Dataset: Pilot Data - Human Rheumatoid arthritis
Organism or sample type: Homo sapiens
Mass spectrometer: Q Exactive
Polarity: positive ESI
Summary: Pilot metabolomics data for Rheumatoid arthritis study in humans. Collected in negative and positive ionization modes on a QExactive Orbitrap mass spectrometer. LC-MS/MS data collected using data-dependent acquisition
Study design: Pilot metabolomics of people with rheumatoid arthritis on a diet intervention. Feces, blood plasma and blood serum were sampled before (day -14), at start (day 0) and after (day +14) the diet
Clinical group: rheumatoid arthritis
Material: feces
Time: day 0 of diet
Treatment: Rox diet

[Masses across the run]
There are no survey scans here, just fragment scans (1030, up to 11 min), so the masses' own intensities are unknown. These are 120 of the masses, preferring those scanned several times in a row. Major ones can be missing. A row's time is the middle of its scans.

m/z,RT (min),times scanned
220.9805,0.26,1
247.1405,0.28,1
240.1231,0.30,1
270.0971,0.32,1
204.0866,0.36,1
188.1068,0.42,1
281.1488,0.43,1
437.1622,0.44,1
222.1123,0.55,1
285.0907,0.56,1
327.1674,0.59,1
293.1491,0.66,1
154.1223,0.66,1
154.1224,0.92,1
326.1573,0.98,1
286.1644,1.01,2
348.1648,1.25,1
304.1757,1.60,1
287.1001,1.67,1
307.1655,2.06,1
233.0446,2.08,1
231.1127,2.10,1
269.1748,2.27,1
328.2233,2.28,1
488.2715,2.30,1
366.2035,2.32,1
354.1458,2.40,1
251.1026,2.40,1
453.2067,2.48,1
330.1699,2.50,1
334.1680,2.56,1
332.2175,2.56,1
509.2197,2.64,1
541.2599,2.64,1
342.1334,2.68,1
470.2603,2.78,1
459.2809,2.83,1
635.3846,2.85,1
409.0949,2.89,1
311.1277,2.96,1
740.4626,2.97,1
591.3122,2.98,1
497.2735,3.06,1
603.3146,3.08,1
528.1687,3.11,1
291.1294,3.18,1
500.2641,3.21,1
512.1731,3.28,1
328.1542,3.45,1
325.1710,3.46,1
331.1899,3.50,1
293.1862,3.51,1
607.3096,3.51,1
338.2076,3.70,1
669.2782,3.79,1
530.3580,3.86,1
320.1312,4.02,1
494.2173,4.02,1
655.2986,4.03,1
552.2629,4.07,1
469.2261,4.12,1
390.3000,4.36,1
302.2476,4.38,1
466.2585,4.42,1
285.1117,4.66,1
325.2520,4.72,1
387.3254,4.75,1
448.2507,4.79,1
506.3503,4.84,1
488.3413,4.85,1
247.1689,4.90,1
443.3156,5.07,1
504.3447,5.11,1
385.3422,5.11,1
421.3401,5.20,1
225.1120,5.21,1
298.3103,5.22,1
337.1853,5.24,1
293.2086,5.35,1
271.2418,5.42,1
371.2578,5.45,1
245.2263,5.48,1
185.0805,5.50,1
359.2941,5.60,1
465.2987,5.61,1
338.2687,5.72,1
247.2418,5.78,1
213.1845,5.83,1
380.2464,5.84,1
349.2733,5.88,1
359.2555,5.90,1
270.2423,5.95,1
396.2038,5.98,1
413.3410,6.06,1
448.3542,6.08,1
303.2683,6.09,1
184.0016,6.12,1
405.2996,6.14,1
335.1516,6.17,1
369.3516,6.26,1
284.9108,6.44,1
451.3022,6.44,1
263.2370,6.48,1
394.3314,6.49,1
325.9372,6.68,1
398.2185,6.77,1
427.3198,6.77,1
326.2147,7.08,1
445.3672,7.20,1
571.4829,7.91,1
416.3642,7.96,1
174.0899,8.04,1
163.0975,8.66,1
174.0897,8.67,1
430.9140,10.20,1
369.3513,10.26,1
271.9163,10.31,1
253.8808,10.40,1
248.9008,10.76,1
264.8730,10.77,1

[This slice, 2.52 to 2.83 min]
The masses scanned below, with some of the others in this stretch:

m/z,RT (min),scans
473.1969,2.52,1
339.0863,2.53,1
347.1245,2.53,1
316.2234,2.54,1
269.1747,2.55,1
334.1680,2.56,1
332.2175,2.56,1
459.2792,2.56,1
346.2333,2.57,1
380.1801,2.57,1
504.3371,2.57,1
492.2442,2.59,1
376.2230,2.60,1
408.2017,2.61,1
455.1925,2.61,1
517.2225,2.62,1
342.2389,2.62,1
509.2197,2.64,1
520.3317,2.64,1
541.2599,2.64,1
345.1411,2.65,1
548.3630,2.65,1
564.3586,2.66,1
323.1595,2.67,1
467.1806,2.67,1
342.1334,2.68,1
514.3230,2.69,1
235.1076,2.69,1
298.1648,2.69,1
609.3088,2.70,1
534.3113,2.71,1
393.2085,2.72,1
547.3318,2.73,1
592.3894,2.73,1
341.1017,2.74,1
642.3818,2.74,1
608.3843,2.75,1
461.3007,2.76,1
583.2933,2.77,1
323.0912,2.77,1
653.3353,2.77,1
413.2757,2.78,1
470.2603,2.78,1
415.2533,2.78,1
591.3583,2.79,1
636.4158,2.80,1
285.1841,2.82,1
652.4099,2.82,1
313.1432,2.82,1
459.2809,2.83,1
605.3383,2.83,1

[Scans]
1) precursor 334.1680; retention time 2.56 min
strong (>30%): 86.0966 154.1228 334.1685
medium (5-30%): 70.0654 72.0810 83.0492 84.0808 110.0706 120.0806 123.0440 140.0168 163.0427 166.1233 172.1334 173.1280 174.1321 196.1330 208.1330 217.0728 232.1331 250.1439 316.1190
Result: Small ions: 172.1334 C9H18NO2+, 154.1228 C9H16NO+, 123.0440 C7H7O2+, 120.0806 C8H10N+, 86.0966 C5H12N+, 84.0808 C5H10N+, 83.0492 C5H7O+, 72.0810 C4H10N+, 70.0654 C4H8N+. Possible markers: 120.0806 (phenylalanine immonium), 86.0966 (leucine or isoleucine immonium), 84.0808 (lysine or pipecolate immonium). Formula candidates: C15H28NO5S+, score 0.14. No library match.

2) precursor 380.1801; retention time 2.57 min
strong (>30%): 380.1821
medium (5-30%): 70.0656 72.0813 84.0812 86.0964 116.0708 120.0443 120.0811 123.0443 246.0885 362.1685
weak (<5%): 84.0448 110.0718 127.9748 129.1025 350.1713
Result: Small ions: 129.1025 C6H13N2O+, 123.0443 C7H7O2+, 120.0811 C8H10N+, 116.0708 C5H10NO2+, 86.0964 C5H12N+, 84.0812 C5H10N+, 84.0448 C4H6NO+, 72.0813 C4H10N+, 70.0656 C4H8N+. Possible markers: 120.0811 (phenylalanine immonium), 86.0964 (leucine or isoleucine immonium), 84.0812 (lysine or pipecolate immonium). Formula candidates: C18H26N3O6+, score 0.31. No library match.

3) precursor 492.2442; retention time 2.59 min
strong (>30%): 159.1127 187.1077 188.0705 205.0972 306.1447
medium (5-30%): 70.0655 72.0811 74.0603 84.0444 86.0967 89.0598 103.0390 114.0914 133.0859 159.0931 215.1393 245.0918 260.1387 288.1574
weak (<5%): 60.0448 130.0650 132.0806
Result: Likely formula C23H33N5O7 ([M+H]+, ion C23H34N5O7+). (p = 0.98).
Chance of each structure for C23H33N5O7 [M+H]+:
CC(C)C(NC(=O)C(N)CO)C(=O)NC(C(=O)NC(Cc1c[nH]c2ccccc12)C(=O)O)C(C)O (in silico) (0.21)
something else (0.79)
Peak assignments:
60.0448 C2H6NO+
70.0655 C4H8N+
72.0811 C4H10N+
74.0603 C3H8NO+
84.0444 C4H6NO+
86.0967 C5H12N+
89.0598 C4H9O2+
103.0390 C4H7O3+
114.0914 C6H12NO+
130.0650 C9H8N+
132.0806 C9H10N+
133.0859 C6H13O3+
159.1127 C7H15N2O2+
187.1077 C8H15N2O3+
188.0705 C11H10NO2+
205.0972 C11H13N2O2+
215.1393 C10H19N2O3+
245.0918 C13H13N2O3+
260.1387 C14H18N3O2+
306.1447 C15H20N3O4+ (C8H14N2O3 lost)

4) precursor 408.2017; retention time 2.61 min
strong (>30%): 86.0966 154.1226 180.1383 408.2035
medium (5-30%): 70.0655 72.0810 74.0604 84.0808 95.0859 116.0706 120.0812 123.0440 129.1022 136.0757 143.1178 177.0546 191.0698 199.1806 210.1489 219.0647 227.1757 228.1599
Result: Small ions: 154.1226 C9H16NO+, 143.1178 C7H15N2O+, 136.0757 C8H10NO+, 129.1022 C6H13N2O+, 123.0440 C7H7O2+, 120.0812 C8H10N+, 116.0706 C5H10NO2+, 95.0859 C7H11+, 86.0966 C5H12N+, 84.0808 C5H10N+, 74.0604 C3H8NO+, 72.0810 C4H10N+, 70.0655 C4H8N+. Possible markers: 120.0812 (phenylalanine immonium), 86.0966 (leucine or isoleucine immonium), 70.0655 (proline immonium). No formula scored well. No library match.

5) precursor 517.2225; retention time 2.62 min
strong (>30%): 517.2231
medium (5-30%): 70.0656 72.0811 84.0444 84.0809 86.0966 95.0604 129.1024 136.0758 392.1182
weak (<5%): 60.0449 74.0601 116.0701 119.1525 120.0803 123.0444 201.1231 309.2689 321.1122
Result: Small ions: 136.0758 C8H10NO+, 129.1024 C6H13N2O+, 123.0444 C7H7O2+, 120.0803 C8H10N+, 116.0701 C5H10NO2+, 95.0604 C5H7N2+, 86.0966 C5H12N+, 84.0809 C5H10N+, 84.0444 C4H6NO+, 74.0601 C3H8NO+, 72.0811 C4H10N+, 70.0656 C4H8N+, 60.0449 C2H6NO+. Possible markers: 136.0758 (tyrosine immonium), 120.0803 (phenylalanine immonium), 86.0966 (leucine or isoleucine immonium). Formula candidates: C24H33N6O5S+, score 0.13. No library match.

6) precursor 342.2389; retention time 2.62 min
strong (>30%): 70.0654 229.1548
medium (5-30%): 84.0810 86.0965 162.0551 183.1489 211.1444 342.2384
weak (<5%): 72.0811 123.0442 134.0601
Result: Neutral formula C17H31N3O4 ([M+H]+); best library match diprotin A, SMILES CCC(C)C(N)C(=O)N1CCCC1C(=O)NC(C(=O)O)C(C)CC. Stereochemistry is not determined. Class: Organic acids and derivatives / Carboxylic acids and derivatives.
Peak assignments:
70.0654 C4H8N+
72.0811 C4H10N+
84.0810 C5H10N+
86.0965 C5H12N+
183.1489 C10H19N2O+ (C7H13NO3 lost)
211.1444 C11H19N2O2+ (C6H13NO2 lost)
229.1548 C11H21N2O3+ (C6H11NO lost)
342.2384 C17H32N3O4+ precursor

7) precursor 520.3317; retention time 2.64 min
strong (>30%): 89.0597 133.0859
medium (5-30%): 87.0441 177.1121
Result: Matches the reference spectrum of undecaethylene glycol. Formula C22H46O12, ion [M+NH4]+, structure OCCOCCOCCOCCOCCOCCOCCOCCOCCOCCOCCO. Belongs to Organooxygen compounds.
Peak assignments:
87.0441 C4H7O2+
89.0597 C4H9O2+ (*CCOCCO)
133.0859 C6H13O3+ (*CCOCCOCCO)
177.1121 C8H17O4+ (*CCOCCOCCOCCO)

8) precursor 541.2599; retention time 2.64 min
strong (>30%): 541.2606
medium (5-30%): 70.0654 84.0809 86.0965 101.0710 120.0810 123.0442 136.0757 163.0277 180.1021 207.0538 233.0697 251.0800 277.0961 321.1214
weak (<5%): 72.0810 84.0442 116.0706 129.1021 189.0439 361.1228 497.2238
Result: Appears at about the same time as scan 7, and the two masses fit one molecule, C22H46O12, as [M+NH4]+ there and [M+K]+ here. Going by this scan only: Small ions: 136.0757 C8H10NO+, 129.1021 C6H13N2O+, 123.0442 C7H7O2+, 120.0810 C8H10N+, 116.0706 C5H10NO2+, 101.0710 C4H9N2O+, 86.0965 C5H12N+, 84.0809 C5H10N+, 84.0442 C4H6NO+, 72.0810 C4H10N+, 70.0654 C4H8N+. Possible markers: 136.0757 (tyrosine immonium), 120.0810 (phenylalanine immonium), 86.0965 (leucine or isoleucine immonium). No formula scored well. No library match.

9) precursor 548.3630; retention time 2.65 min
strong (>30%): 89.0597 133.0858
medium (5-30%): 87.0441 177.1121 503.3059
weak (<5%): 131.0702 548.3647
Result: Likely formula C24H50O12 ([M+NH4]+, ion C24H54NO12+). (p = 0.95). Class: Organooxygen compounds.
Chance of each structure for C24H50O12 [M+NH4]+:
CCOCCOCCOCCOCCOCCOCCOCCOCCOCCOCCOCCO (in silico) (0.13)
something else (0.87)
Peak assignments:
87.0441 C4H7O2+
89.0597 C4H9O2+
131.0702 C6H11O3+
133.0858 C6H13O3+
177.1121 C8H17O4+
503.3059 C22H47O12+ (C2H7N lost)
548.3647 C24H54NO12+ precursor

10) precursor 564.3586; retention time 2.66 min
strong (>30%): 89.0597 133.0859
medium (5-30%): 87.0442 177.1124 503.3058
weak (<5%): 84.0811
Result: C24H50O13, [M+NH4]+: dodecaethylene glycol or an isomer (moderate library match). C(COCCOCCOCCOCCOCCOCCOCCOCCOCCOCCO)OCCO. Class: Organic oxygen compounds > Organooxygen compounds.
Peak assignments:
87.0442 C4H7O2+
89.0597 C4H9O2+
133.0859 C6H13O3+
177.1124 C8H17O4+
503.3058 C22H47O12+ (C2H7NO lost)

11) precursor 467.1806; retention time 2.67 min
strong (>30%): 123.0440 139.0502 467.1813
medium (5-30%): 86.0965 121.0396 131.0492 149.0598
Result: Formula candidates: C25H27N2O7+, score 0.87. The first would be C25H26N2O7 as [M+H]+. Assuming C25H27N2O7+: fragments: 149.0598 C9H9O2+, 139.0502 C6H7N2O2+, 131.0492 C9H7O+, 123.0440 C7H7O2+, 121.0396 C6H5N2O+, 86.0965 C5H12N+. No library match.

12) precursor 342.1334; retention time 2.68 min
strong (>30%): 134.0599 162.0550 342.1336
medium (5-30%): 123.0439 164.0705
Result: Ion formula probably C19H20NO5+. (p = 0.73).
Peak assignments:
123.0439 C7H7O2+
134.0599 C8H8NO+
162.0550 C9H8NO2+ (C10H12O3 lost)
164.0705 C9H10NO2+ (C10H10O3 lost)
342.1336 C19H20NO5+ precursor

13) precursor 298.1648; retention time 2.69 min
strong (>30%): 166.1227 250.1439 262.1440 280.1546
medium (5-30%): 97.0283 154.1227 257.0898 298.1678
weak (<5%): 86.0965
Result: The ion is C15H24NO5+. (p = 0.95).
Peak assignments:
86.0965 C5H12N+
97.0283 C5H5O2+
154.1227 C9H16NO+ (C6H8O4 lost)
166.1227 C10H16NO+ (C5H8O4 lost)
250.1439 C14H20NO3+ (CH4O2 lost)
262.1440 C15H20NO3+ (2 H2O lost)
280.1546 C15H22NO4+ (H2O lost)
298.1678 C15H24NO5+ precursor

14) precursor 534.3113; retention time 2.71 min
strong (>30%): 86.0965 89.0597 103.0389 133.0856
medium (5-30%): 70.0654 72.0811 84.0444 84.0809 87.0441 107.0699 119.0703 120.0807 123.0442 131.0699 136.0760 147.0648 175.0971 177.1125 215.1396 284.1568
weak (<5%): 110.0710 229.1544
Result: Ion formula probably C22H48NO13+. (p = 0.54).
Peak assignments:
87.0441 C4H7O2+
89.0597 C4H9O2+
103.0389 C4H7O3+
107.0699 C4H11O3+
119.0703 C5H11O3+
123.0442 C7H7O2+
131.0699 C6H11O3+
133.0856 C6H13O3+
147.0648 C6H11O4+
175.0971 C8H15O4+
177.1125 C8H17O4+

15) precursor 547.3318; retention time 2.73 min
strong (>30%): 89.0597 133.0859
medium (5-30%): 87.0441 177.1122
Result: Appears at about the same time as scan 10, and together they fit one molecule, C24H50O13, as [M+NH4]+ there and [M+H]+ here. [M+H]+ of C24H50O13, probably dodecaethylene glycol, OCCOCCOCCOCCOCCOCCOCCOCCOCCOCCOCCOCCO. (p = 0.84). Class: Organooxygen compounds.
Chance of each structure for C24H50O13 [M+H]+:
dodecaethylene glycol, OCCOCCOCCOCCOCCOCCOCCOCCOCCOCCOCCOCCO (0.84)
something else (0.16)
Peak assignments:
87.0441 C4H7O2+
89.0597 C4H9O2+ (*CCOCCO)
133.0859 C6H13O3+ (*CCOCCOCCO)
177.1122 C8H17O4+ (*CCOCCOCCOCCO)

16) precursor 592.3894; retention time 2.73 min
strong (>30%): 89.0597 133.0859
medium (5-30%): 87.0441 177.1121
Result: Likely formula C26H54O13 ([M+NH4]+, ion C26H58NO13+). (p = 0.77). Class: Organooxygen compounds.
Chance of each structure for C26H54O13 [M+NH4]+:
CCOCCOCCOCCOCCOCCOCCOCCOCCOCCOCCOCCOCCO (0.43)
OCCOCCOCCOCCOCCOCCCCOCCOCCOCCOCCOCCOCCO (0.05)
something else (0.52)
Peak assignments:
87.0441 C4H7O2+
89.0597 C4H9O2+
133.0859 C6H13O3+
177.1121 C8H17O4+

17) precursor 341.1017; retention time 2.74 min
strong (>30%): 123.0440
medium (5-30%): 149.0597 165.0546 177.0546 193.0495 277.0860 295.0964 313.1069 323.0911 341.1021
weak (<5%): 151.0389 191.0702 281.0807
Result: The ion is C19H17O6+. (p = 0.99).
Peak assignments:
123.0440 C7H7O2+
149.0597 C9H9O2+ (C10H8O4 lost)
151.0389 C8H7O3+ (C11H10O3 lost)
165.0546 C9H9O3+ (C10H8O3 lost)
177.0546 C10H9O3+ (C9H8O3 lost)
191.0702 C11H11O3+ (C8H6O3 lost)
193.0495 C10H9O4+ (C9H8O2 lost)
277.0860 C18H13O3+ (CH2O2 + H2O lost)
281.0807 C17H13O4+ (C2H4O2 lost)
295.0964 C18H15O4+ (CH2O2 lost)
313.1069 C18H17O5+ (CO lost)
323.0911 C19H15O5+ (H2O lost)
341.1021 C19H17O6+ precursor

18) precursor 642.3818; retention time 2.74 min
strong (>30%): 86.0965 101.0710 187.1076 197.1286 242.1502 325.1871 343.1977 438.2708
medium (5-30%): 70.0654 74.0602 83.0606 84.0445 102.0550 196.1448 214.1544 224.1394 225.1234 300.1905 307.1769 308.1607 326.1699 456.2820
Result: Likely formula C29H51N7O9 ([M+H]+, ion C29H52N7O9+). (p = 0.98). Class: Carboxylic acids and derivatives.
Peak assignments:
70.0654 C4H8N+
74.0602 C3H8NO+
83.0606 C4H7N2+
84.0445 C4H6NO+
86.0965 C5H12N+
101.0710 C4H9N2O+
102.0550 C4H8NO2+
187.1076 C8H15N2O3+
196.1448 C10H18N3O+
197.1286 C10H17N2O2+
214.1544 C10H20N3O2+
224.1394 C11H18N3O2+
225.1234 C11H17N2O3+
242.1502 C11H20N3O3+
300.1905 C12H24N6O3+•
307.1769 C15H23N4O3+
325.1871 C15H25N4O4+
343.1977 C15H27N4O5+
456.2820 C21H38N5O6+ (C8H14N2O3 lost)

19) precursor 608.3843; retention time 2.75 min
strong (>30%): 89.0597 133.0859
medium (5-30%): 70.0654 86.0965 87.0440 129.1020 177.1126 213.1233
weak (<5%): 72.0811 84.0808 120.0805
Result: C26H54O14, seen as [M+NH4]+; assigned to HO-PEG13-OH, OCCOCCOCCOCCOCCOCCOCCOCCOCCOCCOCCOCCOCCO. (p = 0.94). Class: Organooxygen compounds.
Chance of each structure for C26H54O14 [M+NH4]+:
HO-PEG13-OH, OCCOCCOCCOCCOCCOCCOCCOCCOCCOCCOCCOCCOCCO (0.94)
something else (0.06)
Peak assignments:
87.0440 C4H7O2+
89.0597 C4H9O2+ (*CCOCCO)
133.0859 C6H13O3+ (*CCOCCOCCO)
177.1126 C8H17O4+ (*CCOCCOCCOCCO)

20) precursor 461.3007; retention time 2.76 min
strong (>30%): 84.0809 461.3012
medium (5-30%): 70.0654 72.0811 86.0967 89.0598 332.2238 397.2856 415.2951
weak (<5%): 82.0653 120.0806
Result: Ion C26H41N2O5+; neutral C26H40N2O5, RDBE 8; structure open.
Peak assignments:
70.0654 C4H8N+
72.0811 C4H10N+
82.0653 C5H8N+
84.0809 C5H10N+
86.0967 C5H12N+
120.0806 C8H10N+
332.2238 C23H28N2+•
397.2856 C25H37N2O2+ (CH2O2 + H2O lost)
415.2951 C25H39N2O3+ (CH2O2 lost)
461.3012 C26H41N2O5+ precursor

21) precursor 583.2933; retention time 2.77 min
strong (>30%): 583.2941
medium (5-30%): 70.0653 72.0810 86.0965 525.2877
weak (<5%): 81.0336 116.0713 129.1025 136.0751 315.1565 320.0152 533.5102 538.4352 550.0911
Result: Small ions: 129.1025 C6H13N2O+, 86.0965 C5H12N+, 81.0336 C5H5O+, 72.0810 C4H10N+, 70.0653 C4H8N+. Possible markers: 86.0965 (leucine or isoleucine immonium), 70.0653 (proline immonium). Formula candidates: C22H43N6O12+, score 0.32. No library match.

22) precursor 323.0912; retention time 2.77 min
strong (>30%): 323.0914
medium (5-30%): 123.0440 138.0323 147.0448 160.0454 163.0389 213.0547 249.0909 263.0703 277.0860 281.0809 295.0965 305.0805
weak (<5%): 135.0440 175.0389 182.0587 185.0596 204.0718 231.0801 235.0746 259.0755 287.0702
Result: The ion is C19H15O5+. (p = 0.99).
Peak assignments:
123.0440 C7H7O2+
135.0440 C8H7O2+ (C11H8O3 lost)
147.0448 C9H7O2+ (C10H8O3 lost)
163.0389 C9H7O3+ (C10H8O2 lost)
175.0389 C10H7O3+ (C9H8O2 lost)
185.0596 C12H9O2+ (C7H6O3 lost)
213.0547 C13H9O3+ (C6H6O2 lost)
231.0801 C17H11O+ (C2H4O4 lost)
235.0746 C16H11O2+ (C3H4O3 lost)
249.0909 C17H13O2+ (C2H2O3 lost)
259.0755 C18H11O2+ (CH2O2 + H2O lost)
263.0703 C17H11O3+ (C2H4O2 lost)
277.0860 C18H13O3+ (CH2O2 lost)
281.0809 C17H13O4+ (C2H2O lost)
287.0702 C19H11O3+ (2 H2O lost)
295.0965 C18H15O4+ (CO lost)
305.0805 C19H13O4+ (H2O lost)
323.0914 C19H15O5+ precursor

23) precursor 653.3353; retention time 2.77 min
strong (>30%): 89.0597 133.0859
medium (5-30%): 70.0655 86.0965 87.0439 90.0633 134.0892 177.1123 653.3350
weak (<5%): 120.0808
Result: Likely formula C28H54O15 ([M+Na]+, ion C28H54NaO15+). This ion alone may not settle the call. (p = 0.88).
Peak assignments:
87.0439 C4H7O2+
89.0597 C4H9O2+
133.0859 C6H13O3+
177.1123 C8H17O4+
653.3350 C28H54NaO15+ precursor

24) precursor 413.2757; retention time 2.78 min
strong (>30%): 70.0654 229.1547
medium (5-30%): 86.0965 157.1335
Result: Likely formula C20H36N4O5 ([M+H]+, ion C20H37N4O5+). (p = 0.99). Class: Polypeptides.
Peak assignments:
70.0654 C4H8N+
86.0965 C5H12N+
157.1335 C8H17N2O+
229.1547 C11H21N2O3+ (C9H16N2O2 lost)

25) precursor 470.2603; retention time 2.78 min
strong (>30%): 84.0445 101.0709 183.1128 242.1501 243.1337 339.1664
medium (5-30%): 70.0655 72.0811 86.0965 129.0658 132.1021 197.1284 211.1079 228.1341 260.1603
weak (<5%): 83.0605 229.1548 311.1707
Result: Likely formula C21H35N5O7 ([M+H]+, ion C21H36N5O7+). (p = 0.96). Class: Polypeptides.
Peak assignments:
70.0655 C4H8N+
72.0811 C4H10N+
83.0605 C4H7N2+
84.0445 C4H6NO+
86.0965 C5H12N+
101.0709 C4H9N2O+
129.0658 C5H9N2O2+
132.1021 C6H14NO2+
183.1128 C9H15N2O2+
197.1284 C10H17N2O2+
211.1079 C10H15N2O3+
228.1341 C10H18N3O3+
229.1548 C11H21N2O3+
242.1501 C11H20N3O3+
243.1337 C11H19N2O4+
260.1603 C11H22N3O4+
311.1707 C14H23N4O4+ (C7H13NO3 lost)
339.1664 C15H23N4O5+ (C6H13NO2 lost)

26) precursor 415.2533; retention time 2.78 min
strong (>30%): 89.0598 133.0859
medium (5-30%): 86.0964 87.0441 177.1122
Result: Small ions: 133.0859 C6H13O3+, 89.0598 C4H9O2+, 87.0441 C4H7O2+, 86.0964 C5H12N+. Possible markers: 133.0859 (polyethylene glycol unit), 89.0598 (polyethylene glycol unit). Formula candidates: C19H35N4O6+, score 0.10. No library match.

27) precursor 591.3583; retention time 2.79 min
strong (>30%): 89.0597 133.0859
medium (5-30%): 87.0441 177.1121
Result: Comes out with scan 19, and the two masses fit one molecule, C26H54O14, as [M+NH4]+ there and [M+H]+ here. Level 2: HO-PEG13-OH | C26H54O14 | [M+H]+ | OCCOCCOCCOCCOCCOCCOCCOCCOCCOCCOCCOCCOCCO.
Peak assignments:
87.0441 C4H7O2+
89.0597 C4H9O2+ (*CCOCCO)
133.0859 C6H13O3+ (*CCOCCOCCO)
177.1121 C8H17O4+ (*CCOCCOCCOCCO)

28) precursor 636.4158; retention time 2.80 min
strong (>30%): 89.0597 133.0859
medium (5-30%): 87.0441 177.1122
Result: Likely formula C28H58O14 ([M+NH4]+, ion C28H62NO14+). (p = 0.94). Class: Organooxygen compounds.
Chance of each structure for C28H58O14 [M+NH4]+:
CCOCCOCCOCCOCCOCCOCCOCCOCCOCCOCCOCCOCCOCCO (0.19)
OCCOCCOCCOCCOCCOCCOCCCCOCCOCCOCCOCCOCCOCCO (in silico) (0.13)
something else (0.68)
Peak assignments:
87.0441 C4H7O2+
89.0597 C4H9O2+
133.0859 C6H13O3+
177.1122 C8H17O4+

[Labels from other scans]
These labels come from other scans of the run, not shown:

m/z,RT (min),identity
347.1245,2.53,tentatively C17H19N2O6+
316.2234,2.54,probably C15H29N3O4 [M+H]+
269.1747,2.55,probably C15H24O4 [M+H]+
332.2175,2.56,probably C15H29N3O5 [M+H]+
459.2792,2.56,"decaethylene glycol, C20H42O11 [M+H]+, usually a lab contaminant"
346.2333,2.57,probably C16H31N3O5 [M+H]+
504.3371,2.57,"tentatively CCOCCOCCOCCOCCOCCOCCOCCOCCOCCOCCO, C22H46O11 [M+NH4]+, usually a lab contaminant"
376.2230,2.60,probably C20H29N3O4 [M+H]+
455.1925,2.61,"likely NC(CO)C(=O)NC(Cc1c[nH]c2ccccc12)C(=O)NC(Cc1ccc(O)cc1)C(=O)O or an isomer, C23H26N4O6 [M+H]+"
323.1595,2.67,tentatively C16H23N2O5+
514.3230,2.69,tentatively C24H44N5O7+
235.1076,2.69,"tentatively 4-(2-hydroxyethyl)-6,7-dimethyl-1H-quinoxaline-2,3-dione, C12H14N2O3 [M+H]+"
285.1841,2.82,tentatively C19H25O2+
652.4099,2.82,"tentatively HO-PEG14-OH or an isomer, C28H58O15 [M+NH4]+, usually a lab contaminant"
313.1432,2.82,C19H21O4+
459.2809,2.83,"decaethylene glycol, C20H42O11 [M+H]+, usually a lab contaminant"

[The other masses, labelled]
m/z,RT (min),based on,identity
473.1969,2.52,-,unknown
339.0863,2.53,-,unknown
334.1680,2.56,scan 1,unknown
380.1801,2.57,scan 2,unknown
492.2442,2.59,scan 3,probably C23H33N5O7 [M+H]+
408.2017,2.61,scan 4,unknown
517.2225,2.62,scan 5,unknown
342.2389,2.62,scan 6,"putatively diprotin A or an isomer, C17H31N3O4 [M+H]+"
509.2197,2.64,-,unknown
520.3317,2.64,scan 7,"putatively undecaethylene glycol, C22H46O12 [M+NH4]+, usually a lab contaminant"
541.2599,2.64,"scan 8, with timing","probably [M+K]+ of the molecule that gives 520.3317 (putatively undecaethylene glycol), usually a lab contaminant"
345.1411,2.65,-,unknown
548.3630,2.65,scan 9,"probably C24H50O12 [M+NH4]+, in a PEG-type series, so probably a contaminant"
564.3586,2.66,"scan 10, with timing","probably [M+NH4]+ of the molecule that gives 547.3318 (likely dodecaethylene glycol), usually a lab contaminant"
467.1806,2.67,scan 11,unknown
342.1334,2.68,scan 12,tentatively C19H20NO5+
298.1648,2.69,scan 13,C15H24NO5+
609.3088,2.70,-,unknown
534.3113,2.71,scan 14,tentatively C22H48NO13+
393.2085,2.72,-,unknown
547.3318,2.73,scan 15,"likely dodecaethylene glycol, C24H50O13 [M+H]+, usually a lab contaminant"
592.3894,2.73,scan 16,"probably C26H54O13 [M+NH4]+, in a PEG-type series, so probably a contaminant"
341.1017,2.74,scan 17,C19H17O6+
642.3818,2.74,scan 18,probably C29H51N7O9 [M+H]+
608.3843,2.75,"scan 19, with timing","probably [M+NH4]+ of the molecule that gives 591.3583 (putatively HO-PEG13-OH), usually a lab contaminant"
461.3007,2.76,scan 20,C26H41N2O5+
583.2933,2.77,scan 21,unknown
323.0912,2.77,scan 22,C19H15O5+
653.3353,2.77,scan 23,probably C28H54O15 [M+Na]+
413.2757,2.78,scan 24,probably C20H36N4O5 [M+H]+
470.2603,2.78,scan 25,probably C21H35N5O7 [M+H]+
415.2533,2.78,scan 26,unknown
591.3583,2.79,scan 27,"putatively HO-PEG13-OH, C26H54O14 [M+H]+, usually a lab contaminant"
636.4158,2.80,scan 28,"probably C28H58O14 [M+NH4]+, in a PEG-type series, so probably a contaminant"
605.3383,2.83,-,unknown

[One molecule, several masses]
- At 2.64 min, 2 masses probably come from one molecule, putatively undecaethylene glycol (C22H46O12), usually a lab contaminant: 520.3317 [M+NH4]+ and 541.2599 [M+K]+.
- At 2.73 min, 2 masses probably come from one molecule, likely dodecaethylene glycol (C24H50O13), usually a lab contaminant: 547.3318 [M+H]+ and 564.3586 [M+NH4]+.
- At 2.79 min, 2 masses probably come from one molecule, putatively HO-PEG13-OH (C26H54O14), usually a lab contaminant: 591.3583 [M+H]+ and 608.3843 [M+NH4]+.